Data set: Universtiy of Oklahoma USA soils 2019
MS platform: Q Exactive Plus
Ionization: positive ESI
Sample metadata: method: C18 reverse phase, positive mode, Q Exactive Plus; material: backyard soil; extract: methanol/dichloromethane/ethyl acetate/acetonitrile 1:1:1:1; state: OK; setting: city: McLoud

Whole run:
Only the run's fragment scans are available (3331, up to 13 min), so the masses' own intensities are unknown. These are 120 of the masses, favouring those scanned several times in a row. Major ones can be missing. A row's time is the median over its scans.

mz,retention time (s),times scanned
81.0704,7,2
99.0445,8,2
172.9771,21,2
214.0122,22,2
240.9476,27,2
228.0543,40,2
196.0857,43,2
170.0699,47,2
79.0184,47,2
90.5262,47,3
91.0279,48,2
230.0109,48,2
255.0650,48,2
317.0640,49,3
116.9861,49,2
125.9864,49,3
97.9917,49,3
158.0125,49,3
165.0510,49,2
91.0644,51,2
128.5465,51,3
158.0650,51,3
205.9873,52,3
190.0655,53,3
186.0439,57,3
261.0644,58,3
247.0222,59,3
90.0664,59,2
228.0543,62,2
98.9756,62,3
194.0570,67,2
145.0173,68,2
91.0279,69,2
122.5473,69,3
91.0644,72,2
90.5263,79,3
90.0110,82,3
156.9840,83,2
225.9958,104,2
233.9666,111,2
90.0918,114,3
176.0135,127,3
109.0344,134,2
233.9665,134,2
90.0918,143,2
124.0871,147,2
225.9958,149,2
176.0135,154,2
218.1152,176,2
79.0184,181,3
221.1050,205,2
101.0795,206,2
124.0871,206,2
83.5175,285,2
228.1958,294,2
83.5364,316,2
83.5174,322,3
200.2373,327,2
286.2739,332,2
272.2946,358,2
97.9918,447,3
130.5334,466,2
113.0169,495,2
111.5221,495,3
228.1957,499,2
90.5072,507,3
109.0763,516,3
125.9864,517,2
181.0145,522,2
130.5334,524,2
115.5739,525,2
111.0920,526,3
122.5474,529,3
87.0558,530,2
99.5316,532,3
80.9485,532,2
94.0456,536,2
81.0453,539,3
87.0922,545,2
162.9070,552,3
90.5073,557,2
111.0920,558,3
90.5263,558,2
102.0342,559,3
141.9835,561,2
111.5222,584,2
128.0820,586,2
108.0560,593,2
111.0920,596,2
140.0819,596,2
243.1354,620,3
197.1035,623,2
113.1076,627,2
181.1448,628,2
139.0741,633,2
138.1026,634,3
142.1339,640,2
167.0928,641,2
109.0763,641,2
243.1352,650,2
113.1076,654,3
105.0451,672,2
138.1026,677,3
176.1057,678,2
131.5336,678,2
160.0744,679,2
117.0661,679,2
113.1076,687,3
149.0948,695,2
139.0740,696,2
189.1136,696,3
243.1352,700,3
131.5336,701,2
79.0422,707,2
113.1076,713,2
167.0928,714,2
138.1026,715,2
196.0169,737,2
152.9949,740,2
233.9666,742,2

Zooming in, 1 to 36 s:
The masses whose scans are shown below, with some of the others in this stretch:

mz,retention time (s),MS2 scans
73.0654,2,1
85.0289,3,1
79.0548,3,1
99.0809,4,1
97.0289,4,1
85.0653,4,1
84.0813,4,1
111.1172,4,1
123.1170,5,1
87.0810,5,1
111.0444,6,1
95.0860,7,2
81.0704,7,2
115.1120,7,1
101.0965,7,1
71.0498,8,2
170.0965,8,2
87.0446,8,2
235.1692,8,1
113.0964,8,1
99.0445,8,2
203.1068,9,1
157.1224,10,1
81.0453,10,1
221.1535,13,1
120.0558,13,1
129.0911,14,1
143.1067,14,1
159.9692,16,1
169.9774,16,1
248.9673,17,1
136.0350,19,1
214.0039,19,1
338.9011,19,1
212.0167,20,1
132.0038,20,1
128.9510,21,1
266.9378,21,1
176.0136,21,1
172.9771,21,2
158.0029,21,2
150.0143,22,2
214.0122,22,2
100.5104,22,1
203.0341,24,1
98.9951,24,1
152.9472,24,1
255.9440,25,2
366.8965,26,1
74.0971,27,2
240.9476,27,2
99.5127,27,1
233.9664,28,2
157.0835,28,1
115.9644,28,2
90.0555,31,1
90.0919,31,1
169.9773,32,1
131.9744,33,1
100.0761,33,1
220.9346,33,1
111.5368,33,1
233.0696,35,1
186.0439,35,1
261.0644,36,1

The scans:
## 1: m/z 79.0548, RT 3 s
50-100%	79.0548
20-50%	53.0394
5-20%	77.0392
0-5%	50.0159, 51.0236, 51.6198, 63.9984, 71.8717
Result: Composition C6H7+; not identified further.
Peaks:
  m/z 51.0236 C4H3+ (loss of C2H4)
  m/z 53.0394 C4H5+ (loss of C2H2)
  m/z 79.0548 precursor

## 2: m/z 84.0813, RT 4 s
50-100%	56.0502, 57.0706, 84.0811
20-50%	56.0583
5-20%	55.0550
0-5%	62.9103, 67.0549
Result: Ion C5H10N+, likely [M+H]+ of C5H9N; structure open.
Peaks:
  m/z 55.0550 C4H7+ (loss of CH3N)
  m/z 56.0502 C3H6N+ (loss of C2H4)
  m/z 57.0706 C4H9+ (loss of HCN)
  m/z 67.0549 C5H7+ (loss of NH3)
  m/z 84.0811 precursor
Chance of each structure for C5H9N [M+H]+:
  Pentanenitrile, CCCCC#N: 0.32
  2-Methylbutyronitrile, CCC(C)C#N: 0.21
  Isovaleronitrile, CC(C)CC#N: 0.06
  3-methyl-1-azabicyclo[2.1.0]pentane, CC1CN2CC12: 0.06
  3-ethyl-2-methyl-2H-azirine, CCC1=NC1C: 0.04
  none of these: 0.31

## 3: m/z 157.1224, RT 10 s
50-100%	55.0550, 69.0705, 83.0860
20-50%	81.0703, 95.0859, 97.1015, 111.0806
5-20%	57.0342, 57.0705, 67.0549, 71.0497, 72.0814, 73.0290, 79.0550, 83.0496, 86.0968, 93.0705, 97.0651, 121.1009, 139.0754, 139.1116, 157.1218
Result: Neutral losses: H2O to 139.1116, C2H6O to 111.0806, C2H4O2 to 97.1015. Fragments with one fitting formula: 97.1015 C7H13+, 95.0859 C7H11+, 86.0968 C5H12N+, 83.0860 C6H11+, 81.0703 C6H9+, 73.0290 C3H5O2+, 71.0497 C4H7O+, 69.0705 C5H9+, 67.0549 C5H7+, 57.0705 C4H9+, 57.0342 C3H5O+, 55.0550 C4H7+. Formula: undetermined. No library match.

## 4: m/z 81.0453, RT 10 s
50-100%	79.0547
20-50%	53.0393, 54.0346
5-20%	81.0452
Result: Ion C4H5N2+, likely [M+H]+ of C4H4N2; structure open.

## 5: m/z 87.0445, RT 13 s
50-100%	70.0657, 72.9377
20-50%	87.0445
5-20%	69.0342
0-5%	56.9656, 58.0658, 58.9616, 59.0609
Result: Neutral losses: H2O to 69.0342. Fragments with one fitting formula: 69.0342 C4H5O+. Formula: undetermined. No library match.

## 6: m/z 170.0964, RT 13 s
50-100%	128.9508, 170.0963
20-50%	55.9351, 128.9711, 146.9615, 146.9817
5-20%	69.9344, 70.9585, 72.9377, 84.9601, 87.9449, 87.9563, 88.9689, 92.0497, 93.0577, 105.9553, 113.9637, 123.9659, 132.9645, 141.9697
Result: Composition C12H12N+; not identified further. Much of the strong signal is not assigned to this ion.

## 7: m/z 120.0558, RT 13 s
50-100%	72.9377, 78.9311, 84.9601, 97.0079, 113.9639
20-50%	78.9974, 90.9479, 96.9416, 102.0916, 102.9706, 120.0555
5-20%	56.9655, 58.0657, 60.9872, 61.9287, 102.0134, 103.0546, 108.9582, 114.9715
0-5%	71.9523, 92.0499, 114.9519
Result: Best ion formula, uncertain: C6H6N3+. A better scan would help confirm this. Much of the strong signal is not assigned to this ion.

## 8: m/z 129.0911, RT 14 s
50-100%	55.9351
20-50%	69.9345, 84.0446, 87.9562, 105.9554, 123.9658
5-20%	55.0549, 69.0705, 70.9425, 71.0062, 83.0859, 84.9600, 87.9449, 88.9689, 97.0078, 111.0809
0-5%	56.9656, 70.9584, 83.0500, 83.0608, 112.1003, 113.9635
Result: Ion C7H13O2+, likely [M+H]+ of C7H12O2; structure open. Much of the strong signal is not assigned to this ion.

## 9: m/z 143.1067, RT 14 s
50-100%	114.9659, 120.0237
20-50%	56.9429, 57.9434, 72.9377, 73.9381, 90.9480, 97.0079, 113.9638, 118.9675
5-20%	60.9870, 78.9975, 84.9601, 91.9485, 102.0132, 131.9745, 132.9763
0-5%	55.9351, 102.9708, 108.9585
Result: Best ion formula, uncertain: C8H15O2+. This ion alone may not settle the call. Much of the strong signal is not assigned to this ion.

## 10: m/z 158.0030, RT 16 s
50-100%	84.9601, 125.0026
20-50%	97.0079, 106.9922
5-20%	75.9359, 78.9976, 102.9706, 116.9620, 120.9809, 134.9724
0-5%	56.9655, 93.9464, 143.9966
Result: Probably not a sample metabolite as such: calcium adduct ion, CaC6H4N3+.

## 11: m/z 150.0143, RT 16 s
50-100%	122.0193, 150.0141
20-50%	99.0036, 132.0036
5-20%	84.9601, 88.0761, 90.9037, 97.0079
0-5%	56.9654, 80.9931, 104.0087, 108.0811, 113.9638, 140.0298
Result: Neutral losses: H2O to 132.0036, CO to 122.0193. Formula: undetermined. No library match.

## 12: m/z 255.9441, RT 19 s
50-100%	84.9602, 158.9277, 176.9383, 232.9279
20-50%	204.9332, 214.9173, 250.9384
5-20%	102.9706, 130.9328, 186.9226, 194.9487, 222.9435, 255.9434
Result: Likely inorganic or metal-containing ion.

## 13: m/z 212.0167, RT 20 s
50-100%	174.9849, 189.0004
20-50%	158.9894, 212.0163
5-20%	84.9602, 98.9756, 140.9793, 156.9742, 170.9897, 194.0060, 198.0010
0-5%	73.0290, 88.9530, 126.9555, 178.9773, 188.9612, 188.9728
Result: Probably not a sample metabolite as such: calcium adduct ion, CaC6H10N3OS+.

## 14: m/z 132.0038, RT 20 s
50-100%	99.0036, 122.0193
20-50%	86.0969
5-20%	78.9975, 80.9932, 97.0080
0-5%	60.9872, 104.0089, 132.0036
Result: Probably not a sample metabolite as such: magnesium adduct ion, MgC4H5O2Na+.

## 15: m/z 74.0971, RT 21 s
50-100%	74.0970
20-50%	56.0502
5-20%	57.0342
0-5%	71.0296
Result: Best ion formula, uncertain: C4H12N+.

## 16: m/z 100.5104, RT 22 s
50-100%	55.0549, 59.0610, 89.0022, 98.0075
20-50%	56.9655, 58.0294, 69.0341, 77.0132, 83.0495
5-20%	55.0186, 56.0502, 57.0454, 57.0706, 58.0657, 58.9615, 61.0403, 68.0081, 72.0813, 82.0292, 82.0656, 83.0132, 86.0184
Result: Formula: undetermined. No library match.

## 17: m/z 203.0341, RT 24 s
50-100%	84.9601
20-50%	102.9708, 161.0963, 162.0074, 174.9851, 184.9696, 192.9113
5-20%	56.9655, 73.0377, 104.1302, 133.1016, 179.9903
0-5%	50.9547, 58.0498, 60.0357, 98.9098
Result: Likely inorganic or metal-containing ion.

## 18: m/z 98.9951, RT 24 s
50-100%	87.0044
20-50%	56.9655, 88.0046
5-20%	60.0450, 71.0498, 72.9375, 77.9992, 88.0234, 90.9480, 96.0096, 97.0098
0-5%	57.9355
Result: Formula: undetermined. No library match.

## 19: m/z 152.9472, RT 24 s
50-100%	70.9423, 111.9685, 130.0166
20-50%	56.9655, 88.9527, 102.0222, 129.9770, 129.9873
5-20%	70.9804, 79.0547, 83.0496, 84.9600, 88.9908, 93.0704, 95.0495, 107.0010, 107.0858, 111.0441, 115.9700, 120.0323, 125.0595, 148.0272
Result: Formula: undetermined. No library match.

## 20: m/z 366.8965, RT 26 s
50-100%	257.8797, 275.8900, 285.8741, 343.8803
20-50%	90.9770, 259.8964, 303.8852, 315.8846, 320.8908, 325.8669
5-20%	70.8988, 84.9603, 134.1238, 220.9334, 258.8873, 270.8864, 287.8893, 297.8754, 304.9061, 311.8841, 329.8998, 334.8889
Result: Likely inorganic or metal-containing ion.

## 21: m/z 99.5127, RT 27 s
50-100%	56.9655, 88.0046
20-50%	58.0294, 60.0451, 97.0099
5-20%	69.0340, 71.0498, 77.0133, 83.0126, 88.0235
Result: Formula: undetermined. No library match.

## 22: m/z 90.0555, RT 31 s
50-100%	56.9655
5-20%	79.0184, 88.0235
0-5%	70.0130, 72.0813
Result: Best ion formula, uncertain: C3H8NO2+. Much of the strong signal is not assigned to this ion.

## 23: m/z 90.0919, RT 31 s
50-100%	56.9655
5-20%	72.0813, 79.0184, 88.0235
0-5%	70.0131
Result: Best ion formula, uncertain: C4H12NO+. This spectrum alone may not be enough to confirm it. Much of the strong signal is not assigned to this ion.

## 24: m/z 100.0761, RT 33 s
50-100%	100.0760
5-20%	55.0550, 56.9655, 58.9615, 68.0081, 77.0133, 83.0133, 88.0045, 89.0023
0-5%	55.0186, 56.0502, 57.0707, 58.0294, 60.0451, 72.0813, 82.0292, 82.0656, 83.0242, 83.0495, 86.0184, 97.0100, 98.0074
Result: Best ion formula, uncertain: C5H10NO+. A better scan would help confirm this.

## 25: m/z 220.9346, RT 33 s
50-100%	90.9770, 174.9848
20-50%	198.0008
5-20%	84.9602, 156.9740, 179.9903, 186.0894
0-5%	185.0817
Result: Likely inorganic or metal-containing ion.

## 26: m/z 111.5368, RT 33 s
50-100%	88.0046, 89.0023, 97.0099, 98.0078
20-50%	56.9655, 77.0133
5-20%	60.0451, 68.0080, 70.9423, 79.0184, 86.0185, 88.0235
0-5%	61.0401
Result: Formula: undetermined. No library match.

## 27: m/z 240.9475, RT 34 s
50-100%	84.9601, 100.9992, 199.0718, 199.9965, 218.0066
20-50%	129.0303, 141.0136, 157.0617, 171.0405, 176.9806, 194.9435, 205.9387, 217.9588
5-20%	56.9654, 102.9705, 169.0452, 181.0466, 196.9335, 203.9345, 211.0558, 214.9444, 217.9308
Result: Likely inorganic or metal-containing ion. A better scan would help confirm this.

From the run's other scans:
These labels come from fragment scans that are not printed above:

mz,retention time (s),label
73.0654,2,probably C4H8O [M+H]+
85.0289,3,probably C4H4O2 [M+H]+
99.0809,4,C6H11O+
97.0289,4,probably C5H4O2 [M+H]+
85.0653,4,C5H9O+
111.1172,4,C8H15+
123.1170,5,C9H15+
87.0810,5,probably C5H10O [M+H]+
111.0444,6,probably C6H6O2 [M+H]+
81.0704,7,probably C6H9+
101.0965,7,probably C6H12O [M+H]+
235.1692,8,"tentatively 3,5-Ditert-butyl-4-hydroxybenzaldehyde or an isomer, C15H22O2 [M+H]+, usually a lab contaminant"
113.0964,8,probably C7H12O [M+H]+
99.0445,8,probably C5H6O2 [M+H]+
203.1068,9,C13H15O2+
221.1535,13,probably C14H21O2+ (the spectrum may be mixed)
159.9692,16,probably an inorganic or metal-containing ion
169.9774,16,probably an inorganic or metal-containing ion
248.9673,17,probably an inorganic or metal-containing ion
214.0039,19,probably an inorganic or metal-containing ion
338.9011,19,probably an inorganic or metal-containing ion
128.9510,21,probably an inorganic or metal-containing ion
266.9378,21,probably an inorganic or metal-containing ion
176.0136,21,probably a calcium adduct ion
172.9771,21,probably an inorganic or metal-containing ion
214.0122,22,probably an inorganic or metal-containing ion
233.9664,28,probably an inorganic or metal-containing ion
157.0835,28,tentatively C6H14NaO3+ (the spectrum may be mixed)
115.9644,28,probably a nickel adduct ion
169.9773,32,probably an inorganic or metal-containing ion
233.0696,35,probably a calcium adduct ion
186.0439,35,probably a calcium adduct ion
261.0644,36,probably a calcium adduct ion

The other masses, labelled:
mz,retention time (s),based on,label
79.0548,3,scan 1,C6H7+
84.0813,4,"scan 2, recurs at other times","probably C5H9N [M+H]+ (perhaps background, or a peak's tail)"
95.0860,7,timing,probably [M+H-H2O]+ of the molecule that gives 113.0964 (C7H12O)
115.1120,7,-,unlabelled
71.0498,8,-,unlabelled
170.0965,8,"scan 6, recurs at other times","probably C12H12N+ (the spectrum may be mixed) (perhaps background, or a peak's tail)"
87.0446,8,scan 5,unlabelled
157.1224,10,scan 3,unlabelled
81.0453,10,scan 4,probably C4H4N2 [M+H]+
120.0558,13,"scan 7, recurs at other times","tentatively C6H6N3+ (the spectrum may be mixed) (perhaps background, or a peak's tail)"
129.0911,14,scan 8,probably C7H12O2 [M+H]+ (the spectrum may be mixed)
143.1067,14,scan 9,tentatively C8H15O2+ (the spectrum may be mixed)
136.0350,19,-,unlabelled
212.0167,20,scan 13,probably a calcium adduct ion
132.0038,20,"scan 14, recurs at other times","probably a magnesium adduct ion (perhaps background, or a peak's tail)"
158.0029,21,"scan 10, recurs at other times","probably a calcium adduct ion (perhaps background, or a peak's tail)"
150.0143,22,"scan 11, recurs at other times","unlabelled (perhaps background, or a peak's tail)"
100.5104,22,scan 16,unlabelled
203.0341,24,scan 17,probably an inorganic or metal-containing ion
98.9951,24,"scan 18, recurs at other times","unlabelled (perhaps background, or a peak's tail)"
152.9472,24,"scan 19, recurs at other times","unlabelled (perhaps background, or a peak's tail)"
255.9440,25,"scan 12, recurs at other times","probably an inorganic or metal-containing ion (perhaps background, or a peak's tail)"
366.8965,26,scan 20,probably an inorganic or metal-containing ion
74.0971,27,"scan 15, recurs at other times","tentatively C4H12N+ (perhaps background, or a peak's tail)"
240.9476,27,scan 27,probably an inorganic or metal-containing ion
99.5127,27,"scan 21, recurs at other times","unlabelled (perhaps background, or a peak's tail)"
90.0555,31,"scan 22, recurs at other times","tentatively C3H8NO2+ (the spectrum may be mixed) (perhaps background, or a peak's tail)"
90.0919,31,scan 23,tentatively C4H12NO+ (the spectrum may be mixed)
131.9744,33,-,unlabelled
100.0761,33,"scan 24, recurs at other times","tentatively C5H10NO+ (perhaps background, or a peak's tail)"
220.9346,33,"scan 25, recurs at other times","probably an inorganic or metal-containing ion (perhaps background, or a peak's tail)"
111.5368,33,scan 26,unlabelled

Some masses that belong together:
- At 8 s, 2 masses probably come from one molecule, C7H12O: 113.0964 [M+H]+ and 95.0860 [M+H-H2O]+.